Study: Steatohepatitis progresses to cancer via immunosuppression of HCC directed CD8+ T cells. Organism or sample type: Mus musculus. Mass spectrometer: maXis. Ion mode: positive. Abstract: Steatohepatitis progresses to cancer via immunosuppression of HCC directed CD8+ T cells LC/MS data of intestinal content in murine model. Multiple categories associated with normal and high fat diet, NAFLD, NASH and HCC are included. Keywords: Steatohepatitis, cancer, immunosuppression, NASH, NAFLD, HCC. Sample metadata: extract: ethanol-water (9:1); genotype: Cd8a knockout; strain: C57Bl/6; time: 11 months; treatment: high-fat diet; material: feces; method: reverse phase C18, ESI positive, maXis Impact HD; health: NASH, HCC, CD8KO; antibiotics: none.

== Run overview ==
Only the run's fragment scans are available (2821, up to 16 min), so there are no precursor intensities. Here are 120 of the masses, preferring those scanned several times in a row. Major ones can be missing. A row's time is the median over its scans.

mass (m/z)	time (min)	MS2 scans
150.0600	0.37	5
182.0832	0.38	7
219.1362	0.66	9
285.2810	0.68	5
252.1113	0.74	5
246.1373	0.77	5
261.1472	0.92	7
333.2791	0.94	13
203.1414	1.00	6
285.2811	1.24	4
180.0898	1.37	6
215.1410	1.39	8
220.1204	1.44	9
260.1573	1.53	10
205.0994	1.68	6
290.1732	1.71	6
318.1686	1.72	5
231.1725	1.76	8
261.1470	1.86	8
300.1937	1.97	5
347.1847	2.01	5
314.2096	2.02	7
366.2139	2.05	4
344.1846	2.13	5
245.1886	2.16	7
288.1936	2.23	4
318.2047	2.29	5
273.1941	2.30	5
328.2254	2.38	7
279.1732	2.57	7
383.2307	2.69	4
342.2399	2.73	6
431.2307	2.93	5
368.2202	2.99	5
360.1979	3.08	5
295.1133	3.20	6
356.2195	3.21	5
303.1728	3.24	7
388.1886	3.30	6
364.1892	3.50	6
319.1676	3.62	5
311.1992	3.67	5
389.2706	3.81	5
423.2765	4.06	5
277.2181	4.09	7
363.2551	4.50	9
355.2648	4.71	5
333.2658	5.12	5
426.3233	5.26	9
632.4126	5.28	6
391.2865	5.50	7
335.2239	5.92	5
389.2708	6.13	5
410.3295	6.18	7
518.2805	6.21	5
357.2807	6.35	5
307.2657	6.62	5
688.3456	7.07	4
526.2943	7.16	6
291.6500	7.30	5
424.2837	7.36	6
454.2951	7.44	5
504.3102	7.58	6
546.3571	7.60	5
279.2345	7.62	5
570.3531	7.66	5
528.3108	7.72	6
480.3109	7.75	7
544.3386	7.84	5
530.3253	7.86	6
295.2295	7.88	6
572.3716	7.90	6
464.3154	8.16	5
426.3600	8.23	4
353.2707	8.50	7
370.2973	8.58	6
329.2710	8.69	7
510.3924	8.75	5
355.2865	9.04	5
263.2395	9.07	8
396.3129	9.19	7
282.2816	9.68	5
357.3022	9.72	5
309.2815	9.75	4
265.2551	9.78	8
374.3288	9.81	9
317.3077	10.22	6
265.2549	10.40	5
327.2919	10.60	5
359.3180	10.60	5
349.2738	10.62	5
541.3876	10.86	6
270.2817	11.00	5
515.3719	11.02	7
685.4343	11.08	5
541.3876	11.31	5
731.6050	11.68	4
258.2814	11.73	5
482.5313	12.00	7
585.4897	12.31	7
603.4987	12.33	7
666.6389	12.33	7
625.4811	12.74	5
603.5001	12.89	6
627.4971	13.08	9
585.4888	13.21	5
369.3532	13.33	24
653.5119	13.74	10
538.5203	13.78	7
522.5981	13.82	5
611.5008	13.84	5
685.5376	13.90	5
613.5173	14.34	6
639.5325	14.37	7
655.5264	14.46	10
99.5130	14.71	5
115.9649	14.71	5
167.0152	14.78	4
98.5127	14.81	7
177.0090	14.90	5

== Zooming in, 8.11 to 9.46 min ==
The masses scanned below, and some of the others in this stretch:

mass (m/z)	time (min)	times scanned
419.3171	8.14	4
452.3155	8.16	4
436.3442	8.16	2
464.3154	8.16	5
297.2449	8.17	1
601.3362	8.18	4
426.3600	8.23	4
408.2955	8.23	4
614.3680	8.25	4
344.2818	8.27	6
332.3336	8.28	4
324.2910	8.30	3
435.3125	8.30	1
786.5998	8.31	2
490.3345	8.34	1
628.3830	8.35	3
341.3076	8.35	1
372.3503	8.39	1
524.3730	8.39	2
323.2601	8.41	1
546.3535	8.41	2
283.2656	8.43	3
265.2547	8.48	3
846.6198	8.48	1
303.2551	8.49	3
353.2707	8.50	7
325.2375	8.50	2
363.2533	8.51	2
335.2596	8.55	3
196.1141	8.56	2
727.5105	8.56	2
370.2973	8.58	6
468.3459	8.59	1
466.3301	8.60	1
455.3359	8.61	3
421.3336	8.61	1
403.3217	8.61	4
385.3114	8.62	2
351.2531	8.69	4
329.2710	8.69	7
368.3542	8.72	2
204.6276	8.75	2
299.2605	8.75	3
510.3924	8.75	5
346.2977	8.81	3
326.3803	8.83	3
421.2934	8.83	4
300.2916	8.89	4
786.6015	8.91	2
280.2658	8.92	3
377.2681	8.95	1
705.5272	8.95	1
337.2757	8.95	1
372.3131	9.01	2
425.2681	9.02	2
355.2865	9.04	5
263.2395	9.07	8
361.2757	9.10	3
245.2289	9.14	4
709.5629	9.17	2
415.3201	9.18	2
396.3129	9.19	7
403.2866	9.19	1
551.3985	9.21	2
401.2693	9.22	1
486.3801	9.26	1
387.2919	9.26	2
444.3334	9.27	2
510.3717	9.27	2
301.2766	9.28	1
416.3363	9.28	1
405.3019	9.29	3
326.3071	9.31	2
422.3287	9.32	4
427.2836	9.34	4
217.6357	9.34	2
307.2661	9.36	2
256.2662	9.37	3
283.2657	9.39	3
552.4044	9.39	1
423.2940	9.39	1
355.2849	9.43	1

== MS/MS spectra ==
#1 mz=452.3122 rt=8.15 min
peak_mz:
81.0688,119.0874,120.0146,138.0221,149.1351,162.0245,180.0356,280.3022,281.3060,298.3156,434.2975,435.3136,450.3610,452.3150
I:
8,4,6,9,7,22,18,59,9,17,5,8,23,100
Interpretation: C22H47NO6P+; most likely C22H46NO6P as [M+H]+. No structure assigned. Estimated probability 0.88.
Fragment ions: 81.0688 = C6H9+ | 119.0874 = C9H11+ | 149.1351 = C11H17+ | 280.3022 = C19H38N+ | 452.3150 = precursor

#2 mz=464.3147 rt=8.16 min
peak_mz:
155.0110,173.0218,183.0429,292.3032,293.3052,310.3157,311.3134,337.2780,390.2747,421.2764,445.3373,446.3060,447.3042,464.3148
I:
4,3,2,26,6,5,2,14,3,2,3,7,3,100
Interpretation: C23H47NO6P+; most likely C23H46NO6P as [M+H]+. No structure assigned. Estimated probability 0.72. Likely class: Glycerophospholipids.
Fragment ions: 155.0110 = C3H8O5P+ | 173.0218 = C3H10O6P+ | 292.3032 = C20H38N+ | 310.3157 = C20H40NO+ | 337.2780 = C21H37O3+ | 390.2747 = C20H41NO4P+ | 421.2764 = C21H42O6P+ | 446.3060 = C23H45NO5P+ | 464.3148 = precursor

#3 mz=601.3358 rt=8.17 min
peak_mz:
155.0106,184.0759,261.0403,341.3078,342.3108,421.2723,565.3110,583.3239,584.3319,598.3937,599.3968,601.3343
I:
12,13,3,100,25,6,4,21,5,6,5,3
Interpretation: Probably LPI 18:0, C27H53O12P, as [M+H]+. Estimated probability 0.77.
Fragment ions: 155.0106 = C3H8O5P+ | 341.3078 = C21H41O3+ | 421.2723 = C21H42O6P+ | 583.3239 = C27H52O11P+ | 601.3343 = precursor

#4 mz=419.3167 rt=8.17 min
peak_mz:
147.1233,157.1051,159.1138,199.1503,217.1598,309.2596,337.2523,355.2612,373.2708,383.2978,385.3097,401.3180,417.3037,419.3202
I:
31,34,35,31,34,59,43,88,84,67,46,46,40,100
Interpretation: Tentative composition C26H43O4+.

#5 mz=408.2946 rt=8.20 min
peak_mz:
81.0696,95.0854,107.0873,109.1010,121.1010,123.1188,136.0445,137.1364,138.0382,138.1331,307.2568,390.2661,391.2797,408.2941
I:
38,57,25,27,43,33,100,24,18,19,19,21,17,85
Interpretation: C24H42NO2S+; most likely C24H41NO2S as [M+H]+. No structure assigned. Estimated probability 0.90. Likely class: Prenol lipids. This scan alone may not settle the call.
Fragment ions: 81.0696 = C6H9+ | 95.0854 = C7H11+ | 107.0873 = C8H11+ | 109.1010 = C8H13+ | 121.1010 = C9H13+ | 123.1188 = C9H15+ | 136.0445 = C4H10NO2S+ | 138.0382 = C7H8NS+ | 408.2941 = precursor
Candidates for C24H41NO2S [M+H]+, with the chance of each: 0.26 COC(=O)C(N)CSCC=C(C)CCC=C(C)CCC=C(C)CCC=C(C)C | 0.04 COC(=O)C(CS)NCC=C(C)CCC=C(C)CCC=C(C)CCC=C(C)C | 0.03 COC(=O)C(N)CSC(C=C(C)CCC=C(C)C)CC=C(C)CCC=C(C)C | 0.67 none of these

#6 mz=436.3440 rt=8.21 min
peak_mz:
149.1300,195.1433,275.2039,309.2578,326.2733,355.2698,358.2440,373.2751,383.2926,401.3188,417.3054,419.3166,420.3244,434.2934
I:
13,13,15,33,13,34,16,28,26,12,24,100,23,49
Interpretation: Tentative composition C26H46NO4+. Estimated probability 0.61.
Fragment ions: 275.2039 = C18H27O2+ | 309.2578 = C23H33+ | 326.2733 = C19H36NO3+ | 373.2751 = C24H37O3+ | 383.2926 = C26H39O2+ | 419.3166 = C26H43O4+

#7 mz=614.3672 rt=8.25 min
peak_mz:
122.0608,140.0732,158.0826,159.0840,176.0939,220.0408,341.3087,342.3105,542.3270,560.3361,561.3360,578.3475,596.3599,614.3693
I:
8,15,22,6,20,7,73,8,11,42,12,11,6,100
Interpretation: Tentative formulas, best first: C30H52N3O10+, score 0.24. Mass differences fit 2 H2O to 578.3475, 3 H2O to 560.3361. By mass alone: 140.0732 C7H10NO2+.

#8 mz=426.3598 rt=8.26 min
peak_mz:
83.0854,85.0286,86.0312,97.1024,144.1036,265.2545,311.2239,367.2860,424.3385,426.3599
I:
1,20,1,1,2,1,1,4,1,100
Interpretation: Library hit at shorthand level: CAR 18:1 | C25H47NO4 | [M+H]+. (acylcarnitine).
Fragment ions: 85.0286 = C4H5O2+ | 144.1036 = C7H14NO2+ | 265.2545 = C18H33O+ | 311.2239 = C18H31O4+ | 367.2860 = C22H39O4+ | 426.3599 = precursor

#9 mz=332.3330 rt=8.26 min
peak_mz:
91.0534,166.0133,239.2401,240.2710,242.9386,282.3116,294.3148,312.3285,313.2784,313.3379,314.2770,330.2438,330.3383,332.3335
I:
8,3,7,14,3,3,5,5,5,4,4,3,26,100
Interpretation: Tentative composition C23H42N+.

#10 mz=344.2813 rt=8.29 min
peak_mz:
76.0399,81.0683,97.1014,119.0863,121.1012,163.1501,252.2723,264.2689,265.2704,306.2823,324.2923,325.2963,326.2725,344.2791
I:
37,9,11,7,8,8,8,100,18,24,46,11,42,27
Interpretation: The ion is C19H38NO4+. This scan alone may not settle the call. Estimated probability 0.98.
Fragment ions: 76.0399 = C2H6NO2+ | 97.1014 = C7H13+ | 119.0863 = C9H11+ | 121.1012 = C9H13+ | 163.1501 = C12H19+ | 252.2723 = C17H34N+ | 264.2689 = C18H34N+ | 326.2725 = C19H36NO3+ | 344.2791 = precursor

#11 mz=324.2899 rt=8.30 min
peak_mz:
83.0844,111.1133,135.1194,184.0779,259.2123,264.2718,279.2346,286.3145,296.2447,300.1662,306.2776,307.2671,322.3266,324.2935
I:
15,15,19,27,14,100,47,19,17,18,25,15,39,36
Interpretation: Tentative composition C20H38NO2+. Estimated probability 0.83.
Fragment ions: 83.0844 = C6H11+ | 135.1194 = C10H15+ | 264.2718 = C18H34N+ | 279.2346 = C18H31O2+ | 306.2776 = C20H36NO+ | 307.2671 = C20H35O2+ | 324.2935 = precursor

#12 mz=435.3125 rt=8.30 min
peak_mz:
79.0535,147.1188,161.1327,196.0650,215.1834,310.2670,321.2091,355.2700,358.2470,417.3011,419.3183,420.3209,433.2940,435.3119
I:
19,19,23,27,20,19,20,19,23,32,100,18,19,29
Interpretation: Tentative composition C26H43O5+.

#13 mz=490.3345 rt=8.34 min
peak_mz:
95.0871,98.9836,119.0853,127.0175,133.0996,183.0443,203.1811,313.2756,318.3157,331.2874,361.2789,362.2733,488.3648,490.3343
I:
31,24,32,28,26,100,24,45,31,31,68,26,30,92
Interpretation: Tentatively the lipid LPE O-20:3 (C25H48NO6P, [M+H]+). This scan alone may not settle the call. Estimated probability 0.56.
Fragment ions: 95.0871 = C7H11+ | 98.9836 = H4O4P+ | 119.0853 = C9H11+ | 203.1811 = C15H23+ | 313.2756 = C19H37O3+ | 318.3157 = C22H40N+ | 361.2789 = C23H37O3+ | 362.2733 = C22H36NO3+ | 490.3343 = precursor

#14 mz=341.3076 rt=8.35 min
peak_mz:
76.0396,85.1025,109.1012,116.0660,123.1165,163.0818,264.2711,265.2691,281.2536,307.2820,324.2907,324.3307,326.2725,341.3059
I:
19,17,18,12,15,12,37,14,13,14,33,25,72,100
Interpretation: By mass alone: 85.1025 C6H13+, 76.0396 C2H6NO2+.

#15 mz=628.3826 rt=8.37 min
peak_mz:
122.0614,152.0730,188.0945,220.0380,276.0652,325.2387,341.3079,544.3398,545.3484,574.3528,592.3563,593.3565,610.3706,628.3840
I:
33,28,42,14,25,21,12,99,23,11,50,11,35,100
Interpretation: Tentative formulas, best first: C31H54N3O10+, score 0.28. Mass differences fit H2O to 610.3706, 3 H2O to 574.3528.

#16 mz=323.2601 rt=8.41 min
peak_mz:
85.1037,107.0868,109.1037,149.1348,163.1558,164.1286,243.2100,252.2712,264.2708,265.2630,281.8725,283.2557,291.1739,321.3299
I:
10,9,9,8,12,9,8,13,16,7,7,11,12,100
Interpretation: Tentative composition C20H35O3+. This scan alone may not settle the call. Some main peaks are unassigned, so the spectrum may be mixed.

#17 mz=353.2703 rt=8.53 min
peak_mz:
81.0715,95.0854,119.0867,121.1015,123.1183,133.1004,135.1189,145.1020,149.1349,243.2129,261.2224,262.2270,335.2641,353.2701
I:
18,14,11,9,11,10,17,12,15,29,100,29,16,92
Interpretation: The ion is C21H37O4+. Estimated probability 1.00. Likely class: Fatty Acyls.
Fragment ions: 81.0715 = C6H9+ | 95.0854 = C7H11+ | 119.0867 = C9H11+ | 121.1015 = C9H13+ | 123.1183 = C9H15+ | 133.1004 = C10H13+ | 135.1189 = C10H15+ | 145.1020 = C11H13+ | 149.1349 = C11H17+ | 243.2129 = C18H27+ | 261.2224 = C18H29O+ | 353.2701 = precursor

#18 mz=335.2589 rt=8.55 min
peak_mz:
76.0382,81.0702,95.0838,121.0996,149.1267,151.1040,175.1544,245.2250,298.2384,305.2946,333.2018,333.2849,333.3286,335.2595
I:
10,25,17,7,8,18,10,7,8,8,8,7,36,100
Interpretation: Tentative composition C21H35O3+.

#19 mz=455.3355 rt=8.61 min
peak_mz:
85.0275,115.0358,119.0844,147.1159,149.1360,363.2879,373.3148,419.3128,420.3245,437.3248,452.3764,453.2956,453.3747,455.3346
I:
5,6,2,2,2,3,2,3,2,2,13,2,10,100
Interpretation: Mass differences fit H2O to 437.3248, 2 H2O to 419.3128.

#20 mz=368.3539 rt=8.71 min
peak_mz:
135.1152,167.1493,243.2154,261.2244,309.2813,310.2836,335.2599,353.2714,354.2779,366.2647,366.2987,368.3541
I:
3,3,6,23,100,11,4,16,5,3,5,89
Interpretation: Tentative composition C23H46NO2+. Estimated probability 0.59.
Fragment ions: 309.2813 = C20H37O2+ | 368.3541 = precursor

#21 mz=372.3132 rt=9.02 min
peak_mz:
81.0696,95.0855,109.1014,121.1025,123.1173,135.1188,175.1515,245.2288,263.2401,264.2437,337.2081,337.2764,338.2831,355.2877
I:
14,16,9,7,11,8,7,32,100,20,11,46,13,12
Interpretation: The ion is C21H42NO4+. Estimated probability 1.00.
Fragment ions: 81.0696 = C6H9+ | 95.0855 = C7H11+ | 109.1014 = C8H13+ | 121.1025 = C9H13+ | 123.1173 = C9H15+ | 135.1188 = C10H15+ | 245.2288 = C18H29+ | 263.2401 = C18H31O+ | 337.2764 = C21H37O3+ | 355.2877 = C21H39O4+

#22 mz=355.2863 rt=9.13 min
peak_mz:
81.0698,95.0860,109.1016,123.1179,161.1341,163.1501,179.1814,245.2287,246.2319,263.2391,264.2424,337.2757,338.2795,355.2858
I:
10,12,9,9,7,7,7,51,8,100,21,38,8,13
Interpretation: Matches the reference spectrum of MG 18:2: C21H38O4, ion [M+H]+. (monoacylglycerol).
Fragment ions: 81.0698 = C6H9+ | 95.0860 = C7H11+ | 109.1016 = C8H13+ | 123.1179 = C9H15+ | 161.1341 = C12H17+ | 163.1501 = C12H19+ | 179.1814 = C13H23+ | 245.2287 = C18H29+ | 263.2391 = C18H31O+ | 337.2757 = C21H37O3+ | 355.2858 = precursor

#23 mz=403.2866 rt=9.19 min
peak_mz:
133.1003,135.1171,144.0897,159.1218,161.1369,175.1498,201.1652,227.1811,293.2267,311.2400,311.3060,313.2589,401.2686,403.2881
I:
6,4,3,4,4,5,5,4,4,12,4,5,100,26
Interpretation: Tentative composition C25H39O4+. This scan alone may not settle the call.

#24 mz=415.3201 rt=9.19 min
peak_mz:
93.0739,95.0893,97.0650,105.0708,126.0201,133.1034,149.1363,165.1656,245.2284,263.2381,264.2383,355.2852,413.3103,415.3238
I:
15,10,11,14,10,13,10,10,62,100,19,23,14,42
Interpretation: Tentative composition C27H43O3+. This scan alone may not settle the call. Estimated probability 0.71.
Fragment ions: 97.0650 = C6H9O+ | 105.0708 = C8H9+ | 133.1034 = C10H13+ | 165.1656 = C12H21+ | 245.2284 = C18H29+ | 263.2381 = C18H31O+ | 415.3238 = precursor

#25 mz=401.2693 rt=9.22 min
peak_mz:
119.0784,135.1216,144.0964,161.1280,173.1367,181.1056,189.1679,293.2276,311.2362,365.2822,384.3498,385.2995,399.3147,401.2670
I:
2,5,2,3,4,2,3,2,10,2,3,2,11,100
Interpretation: Tentative composition C23H38NaO4+. This scan alone may not settle the call.

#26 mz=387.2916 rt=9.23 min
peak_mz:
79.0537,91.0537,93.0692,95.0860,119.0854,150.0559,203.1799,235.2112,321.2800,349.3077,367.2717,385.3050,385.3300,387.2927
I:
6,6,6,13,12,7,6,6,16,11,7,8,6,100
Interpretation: Tentative composition C25H39O3+.

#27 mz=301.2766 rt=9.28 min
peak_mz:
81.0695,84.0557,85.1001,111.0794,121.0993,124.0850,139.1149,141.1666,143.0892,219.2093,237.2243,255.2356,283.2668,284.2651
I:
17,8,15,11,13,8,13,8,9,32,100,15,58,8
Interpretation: Tentative composition C18H37O3+. Estimated probability 0.64.
Fragment ions: 81.0695 = C6H9+ | 85.1001 = C6H13+ | 111.0794 = C7H11O+ | 219.2093 = C16H27+ | 237.2243 = C16H29O+ | 255.2356 = C16H31O2+ | 283.2668 = C18H35O2+
Candidates for C18H36O3 [M+H]+, with the chance of each: 0.08 methyl 14-methoxyhexadecanoate, CCC(CCCCCCCCCCCCC(=O)OC)OC | 0.04 methyl 11-methoxyhexadecanoate, CCCCCC(CCCCCCCCCC(=O)OC)OC | 0.03 methyl 16-methoxyhexadecanoate, COCCCCCCCCCCCCCCCC(=O)OC | 0.85 none of these

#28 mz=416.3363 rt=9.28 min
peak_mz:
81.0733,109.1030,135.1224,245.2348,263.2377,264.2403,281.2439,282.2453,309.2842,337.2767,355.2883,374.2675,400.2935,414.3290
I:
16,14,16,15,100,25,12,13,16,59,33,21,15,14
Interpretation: By mass alone: 109.1030 C8H13+.

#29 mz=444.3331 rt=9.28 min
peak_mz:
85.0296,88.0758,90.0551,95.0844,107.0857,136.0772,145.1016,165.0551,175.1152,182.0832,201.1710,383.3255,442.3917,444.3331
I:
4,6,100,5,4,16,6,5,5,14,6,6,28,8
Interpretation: By mass alone: 90.0551 C3H8NO2+, 88.0758 C4H10NO+.

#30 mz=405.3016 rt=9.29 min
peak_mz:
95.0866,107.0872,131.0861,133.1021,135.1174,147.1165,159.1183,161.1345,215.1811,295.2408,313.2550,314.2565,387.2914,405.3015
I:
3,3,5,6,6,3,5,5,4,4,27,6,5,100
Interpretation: The ion is C25H41O4+. Estimated probability 1.00. Likely class: Glycerolipids.
Fragment ions: 95.0866 = C7H11+ | 107.0872 = C8H11+ | 131.0861 = C10H11+ | 133.1021 = C10H13+ | 135.1174 = C10H15+ | 147.1165 = C11H15+ | 159.1183 = C12H15+ | 161.1345 = C12H17+ | 215.1811 = C16H23+ | 295.2408 = C22H31+ | 313.2550 = C22H33O+ | 387.2914 = C25H39O3+ | 405.3015 = precursor

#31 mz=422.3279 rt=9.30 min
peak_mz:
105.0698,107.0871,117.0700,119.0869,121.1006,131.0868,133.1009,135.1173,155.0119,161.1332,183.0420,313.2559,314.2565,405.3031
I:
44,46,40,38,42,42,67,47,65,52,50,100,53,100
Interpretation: Tentatively the lipid MG 22:5 (C25H40O4, [M+NH4]+). Estimated probability 0.65.
Fragment ions: 105.0698 = C8H9+ | 107.0871 = C8H11+ | 117.0700 = C9H9+ | 119.0869 = C9H11+ | 121.1006 = C9H13+ | 131.0868 = C10H11+ | 133.1009 = C10H13+ | 135.1173 = C10H15+ | 161.1332 = C12H17+ | 313.2559 = C22H33O+ | 405.3031 = C25H41O4+

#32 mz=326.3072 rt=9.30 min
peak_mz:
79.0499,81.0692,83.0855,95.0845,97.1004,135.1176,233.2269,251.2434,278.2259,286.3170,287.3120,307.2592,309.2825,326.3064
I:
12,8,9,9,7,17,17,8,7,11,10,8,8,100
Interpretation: The ion is C20H40NO2+.

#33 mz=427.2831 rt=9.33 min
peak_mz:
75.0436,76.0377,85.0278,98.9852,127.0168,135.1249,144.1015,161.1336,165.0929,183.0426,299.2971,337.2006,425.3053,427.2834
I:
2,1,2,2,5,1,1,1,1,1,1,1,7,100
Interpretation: Comes out with scan 31, and together they fit one molecule, C25H40O4, as [M+NH4]+ there and [M+Na]+ here. So this ion is probably C25H40NaO4+.
Fragment ions: 75.0436 = C3H7O2+ | 161.1336 = C12H17+ | 165.0929 = C10H13O2+ | 183.0426 = C10H8NaO2+ | 427.2834 = precursor

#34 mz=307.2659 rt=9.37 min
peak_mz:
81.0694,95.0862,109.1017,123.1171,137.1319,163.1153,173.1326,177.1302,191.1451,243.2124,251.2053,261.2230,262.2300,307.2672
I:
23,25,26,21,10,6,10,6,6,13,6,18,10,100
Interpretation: C20H35O2+; most likely C20H34O2 as [M+H]+. No structure assigned. Estimated probability 0.92. Likely class: Fatty Acyls.
Fragment ions: 81.0694 = C6H9+ | 95.0862 = C7H11+ | 109.1017 = C8H13+ | 123.1171 = C9H15+ | 137.1319 = C10H17+ | 177.1302 = C12H17O+ | 191.1451 = C13H19O+ | 243.2124 = C18H27+ | 261.2230 = C18H29O+ | 307.2672 = precursor

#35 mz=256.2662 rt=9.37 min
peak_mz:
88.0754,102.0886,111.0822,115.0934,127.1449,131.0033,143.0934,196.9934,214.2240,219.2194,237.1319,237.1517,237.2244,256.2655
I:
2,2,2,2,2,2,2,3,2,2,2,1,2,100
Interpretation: Tentative composition C16H34NO+. This scan alone may not settle the call.

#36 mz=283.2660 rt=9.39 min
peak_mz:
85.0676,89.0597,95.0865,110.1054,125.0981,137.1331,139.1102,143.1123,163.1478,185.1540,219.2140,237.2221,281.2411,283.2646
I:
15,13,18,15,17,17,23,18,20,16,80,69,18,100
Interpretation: Probably FA 16:1 ethyl ester, C18H34O2, as [M+H]+. Estimated probability 0.75.
Fragment ions: 95.0865 = C7H11+ | 125.0981 = C8H13O+ | 137.1331 = C10H17+ | 185.1540 = C11H21O2+ | 219.2140 = C16H27+ | 237.2221 = C16H29O+ | 283.2646 = precursor

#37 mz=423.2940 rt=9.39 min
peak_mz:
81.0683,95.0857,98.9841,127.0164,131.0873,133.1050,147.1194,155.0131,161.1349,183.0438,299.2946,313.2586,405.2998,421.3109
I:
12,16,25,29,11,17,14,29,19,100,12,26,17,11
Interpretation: Tentative composition C21H44O6P+. This scan alone may not settle the call. Estimated probability 0.61.
Fragment ions: 95.0857 = C7H11+ | 98.9841 = H4O4P+ | 127.0164 = C2H8O4P+ | 131.0873 = C10H11+ | 147.1194 = C11H15+ | 161.1349 = C12H17+ | 299.2946 = C19H39O2+
Candidates for C21H43O6P [M+H]+, with the chance of each: 0.15 CCCCCCCCCCCCCCCC1OCC(COP(=O)(OC)OC)O1 | 0.03 2,3-dihydroxypropyl [(Z)-octadec-9-enyl] hydrogen phosphate, CCCCCCCCC=CCCCCCCCCOP(=O)(O)OCC(O)CO | 0.82 none of these

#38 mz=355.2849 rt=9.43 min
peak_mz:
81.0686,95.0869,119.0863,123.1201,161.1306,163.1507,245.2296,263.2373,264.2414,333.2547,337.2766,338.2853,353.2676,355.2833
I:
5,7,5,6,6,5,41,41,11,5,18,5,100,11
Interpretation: The ion is C21H39O4+.

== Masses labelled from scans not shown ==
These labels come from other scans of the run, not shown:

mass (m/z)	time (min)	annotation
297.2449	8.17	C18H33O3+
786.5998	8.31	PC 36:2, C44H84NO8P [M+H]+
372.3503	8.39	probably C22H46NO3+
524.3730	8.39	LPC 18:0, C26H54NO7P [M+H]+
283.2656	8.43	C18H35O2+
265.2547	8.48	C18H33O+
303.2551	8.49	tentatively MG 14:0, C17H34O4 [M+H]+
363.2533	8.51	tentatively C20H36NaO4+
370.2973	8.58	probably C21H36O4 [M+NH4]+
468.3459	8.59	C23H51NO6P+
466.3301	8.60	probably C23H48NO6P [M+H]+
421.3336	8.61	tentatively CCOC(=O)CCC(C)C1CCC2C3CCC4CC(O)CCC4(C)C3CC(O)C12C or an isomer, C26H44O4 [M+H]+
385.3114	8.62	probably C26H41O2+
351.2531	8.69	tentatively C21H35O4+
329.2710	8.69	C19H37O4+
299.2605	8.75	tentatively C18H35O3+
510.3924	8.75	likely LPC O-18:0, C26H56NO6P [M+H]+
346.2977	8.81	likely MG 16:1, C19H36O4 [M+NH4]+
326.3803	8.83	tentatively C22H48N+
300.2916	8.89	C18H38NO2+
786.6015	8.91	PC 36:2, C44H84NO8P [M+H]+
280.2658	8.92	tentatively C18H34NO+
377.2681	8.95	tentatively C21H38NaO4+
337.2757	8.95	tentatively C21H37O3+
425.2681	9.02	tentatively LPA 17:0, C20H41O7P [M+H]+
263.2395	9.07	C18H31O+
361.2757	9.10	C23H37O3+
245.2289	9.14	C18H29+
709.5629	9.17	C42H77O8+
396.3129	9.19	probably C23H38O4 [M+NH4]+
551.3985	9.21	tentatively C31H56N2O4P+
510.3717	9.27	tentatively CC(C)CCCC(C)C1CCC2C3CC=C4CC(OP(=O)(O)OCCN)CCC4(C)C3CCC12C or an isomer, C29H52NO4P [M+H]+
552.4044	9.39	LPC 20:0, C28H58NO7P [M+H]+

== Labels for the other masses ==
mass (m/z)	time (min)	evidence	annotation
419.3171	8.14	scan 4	tentatively C26H43O4+
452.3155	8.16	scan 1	probably C22H46NO6P [M+H]+
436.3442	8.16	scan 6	tentatively C26H46NO4+
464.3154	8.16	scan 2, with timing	probably C23H46NO6P [M+H]+, though it may just be [M+K]+ of the molecule that gives 426.3600 (putatively CAR 18:1)
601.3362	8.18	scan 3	likely LPI 18:0, C27H53O12P [M+H]+
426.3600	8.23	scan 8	putatively CAR 18:1, C25H47NO4 [M+H]+
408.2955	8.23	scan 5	probably C24H41NO2S [M+H]+
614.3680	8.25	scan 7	unassigned
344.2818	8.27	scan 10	probably C19H38NO4+
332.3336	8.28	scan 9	tentatively C23H42N+
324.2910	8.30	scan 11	tentatively C20H38NO2+
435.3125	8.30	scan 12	tentatively C26H43O5+
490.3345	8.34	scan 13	tentatively LPE O-20:3, C25H48NO6P [M+H]+
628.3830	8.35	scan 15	unassigned
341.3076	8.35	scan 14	unassigned
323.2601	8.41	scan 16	tentatively C20H35O3+ (the spectrum may be mixed)
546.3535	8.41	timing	probably [M+Na]+ of the molecule that gives 524.3730 (LPC 18:0)
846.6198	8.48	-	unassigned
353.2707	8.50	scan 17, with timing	probably [M+H]+ of the molecule that gives 370.2973 (C21H36O4)
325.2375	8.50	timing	probably [M+Na]+ of the molecule that gives 303.2551 (tentatively MG 14:0)
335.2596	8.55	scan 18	tentatively C21H35O3+
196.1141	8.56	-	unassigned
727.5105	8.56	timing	probably [2M+Na]+ of the molecule that gives 370.2973 (C21H36O4)
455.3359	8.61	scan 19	unassigned
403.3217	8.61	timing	probably [M+H-H2O]+ of the molecule that gives 421.3336 (C26H44O4)
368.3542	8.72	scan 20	tentatively C23H46NO2+
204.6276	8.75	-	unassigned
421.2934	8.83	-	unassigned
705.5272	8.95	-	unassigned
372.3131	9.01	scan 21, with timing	probably [M+NH4]+ of the molecule that gives 355.2865 (putatively MG 18:2)
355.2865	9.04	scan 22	putatively MG 18:2, C21H38O4 [M+H]+
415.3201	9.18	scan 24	tentatively C27H43O3+
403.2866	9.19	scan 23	tentatively C25H39O4+
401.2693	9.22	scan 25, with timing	probably [M+Na]+ of the molecule that gives 396.3129 (C23H38O4)
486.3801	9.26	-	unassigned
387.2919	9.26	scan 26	tentatively C25H39O3+
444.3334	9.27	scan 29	unassigned
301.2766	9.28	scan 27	tentatively C18H37O3+
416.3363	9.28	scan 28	unassigned
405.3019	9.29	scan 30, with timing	probably [M+H]+ of the molecule that gives 422.3287 (tentatively MG 22:5)
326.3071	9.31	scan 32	probably C20H40NO2+
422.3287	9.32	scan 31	tentatively MG 22:5, C25H40O4 [M+NH4]+
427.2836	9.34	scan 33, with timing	probably [M+Na]+ of the molecule that gives 422.3287 (tentatively MG 22:5)
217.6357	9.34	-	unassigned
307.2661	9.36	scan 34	probably C20H34O2 [M+H]+
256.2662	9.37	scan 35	tentatively C16H34NO+
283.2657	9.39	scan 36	likely FA 16:1 ethyl ester, C18H34O2 [M+H]+
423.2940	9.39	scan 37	tentatively C21H44O6P+
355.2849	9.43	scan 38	probably C21H39O4+

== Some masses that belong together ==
- At 8.39 min, 2 masses probably come from one molecule, LPC 18:0 (C26H54NO7P): 524.3730 [M+H]+ and 546.3535 [M+Na]+.
- At 8.49 min, 2 masses probably come from one molecule, tentatively MG 14:0 (C17H34O4): 303.2551 [M+H]+ and 325.2375 [M+Na]+.
- At 8.58 min, 3 masses probably come from one molecule, C21H36O4: 370.2973 [M+NH4]+, 353.2707 [M+H]+ and 727.5105 [2M+Na]+.
- At 8.61 min, 2 masses probably come from one molecule, tentatively CCOC(=O)CCC(C)C1CCC2C3CCC4CC(O)CCC4(C)C3CC(O)C12C or an isomer (C26H44O4): 421.3336 [M+H]+ and 403.3217 [M+H-H2O]+.
- At 9.04 min, 2 masses probably come from one molecule, putatively MG 18:2 (C21H38O4): 355.2865 [M+H]+ and 372.3131 [M+NH4]+.
- At 9.19 min, 2 masses probably come from one molecule, C23H38O4: 396.3129 [M+NH4]+ and 401.2693 [M+Na]+.
- At 9.32 min, 3 masses probably come from one molecule, tentatively MG 22:5 (C25H40O4): 422.3287 [M+NH4]+, 405.3019 [M+H]+ and 427.2836 [M+Na]+.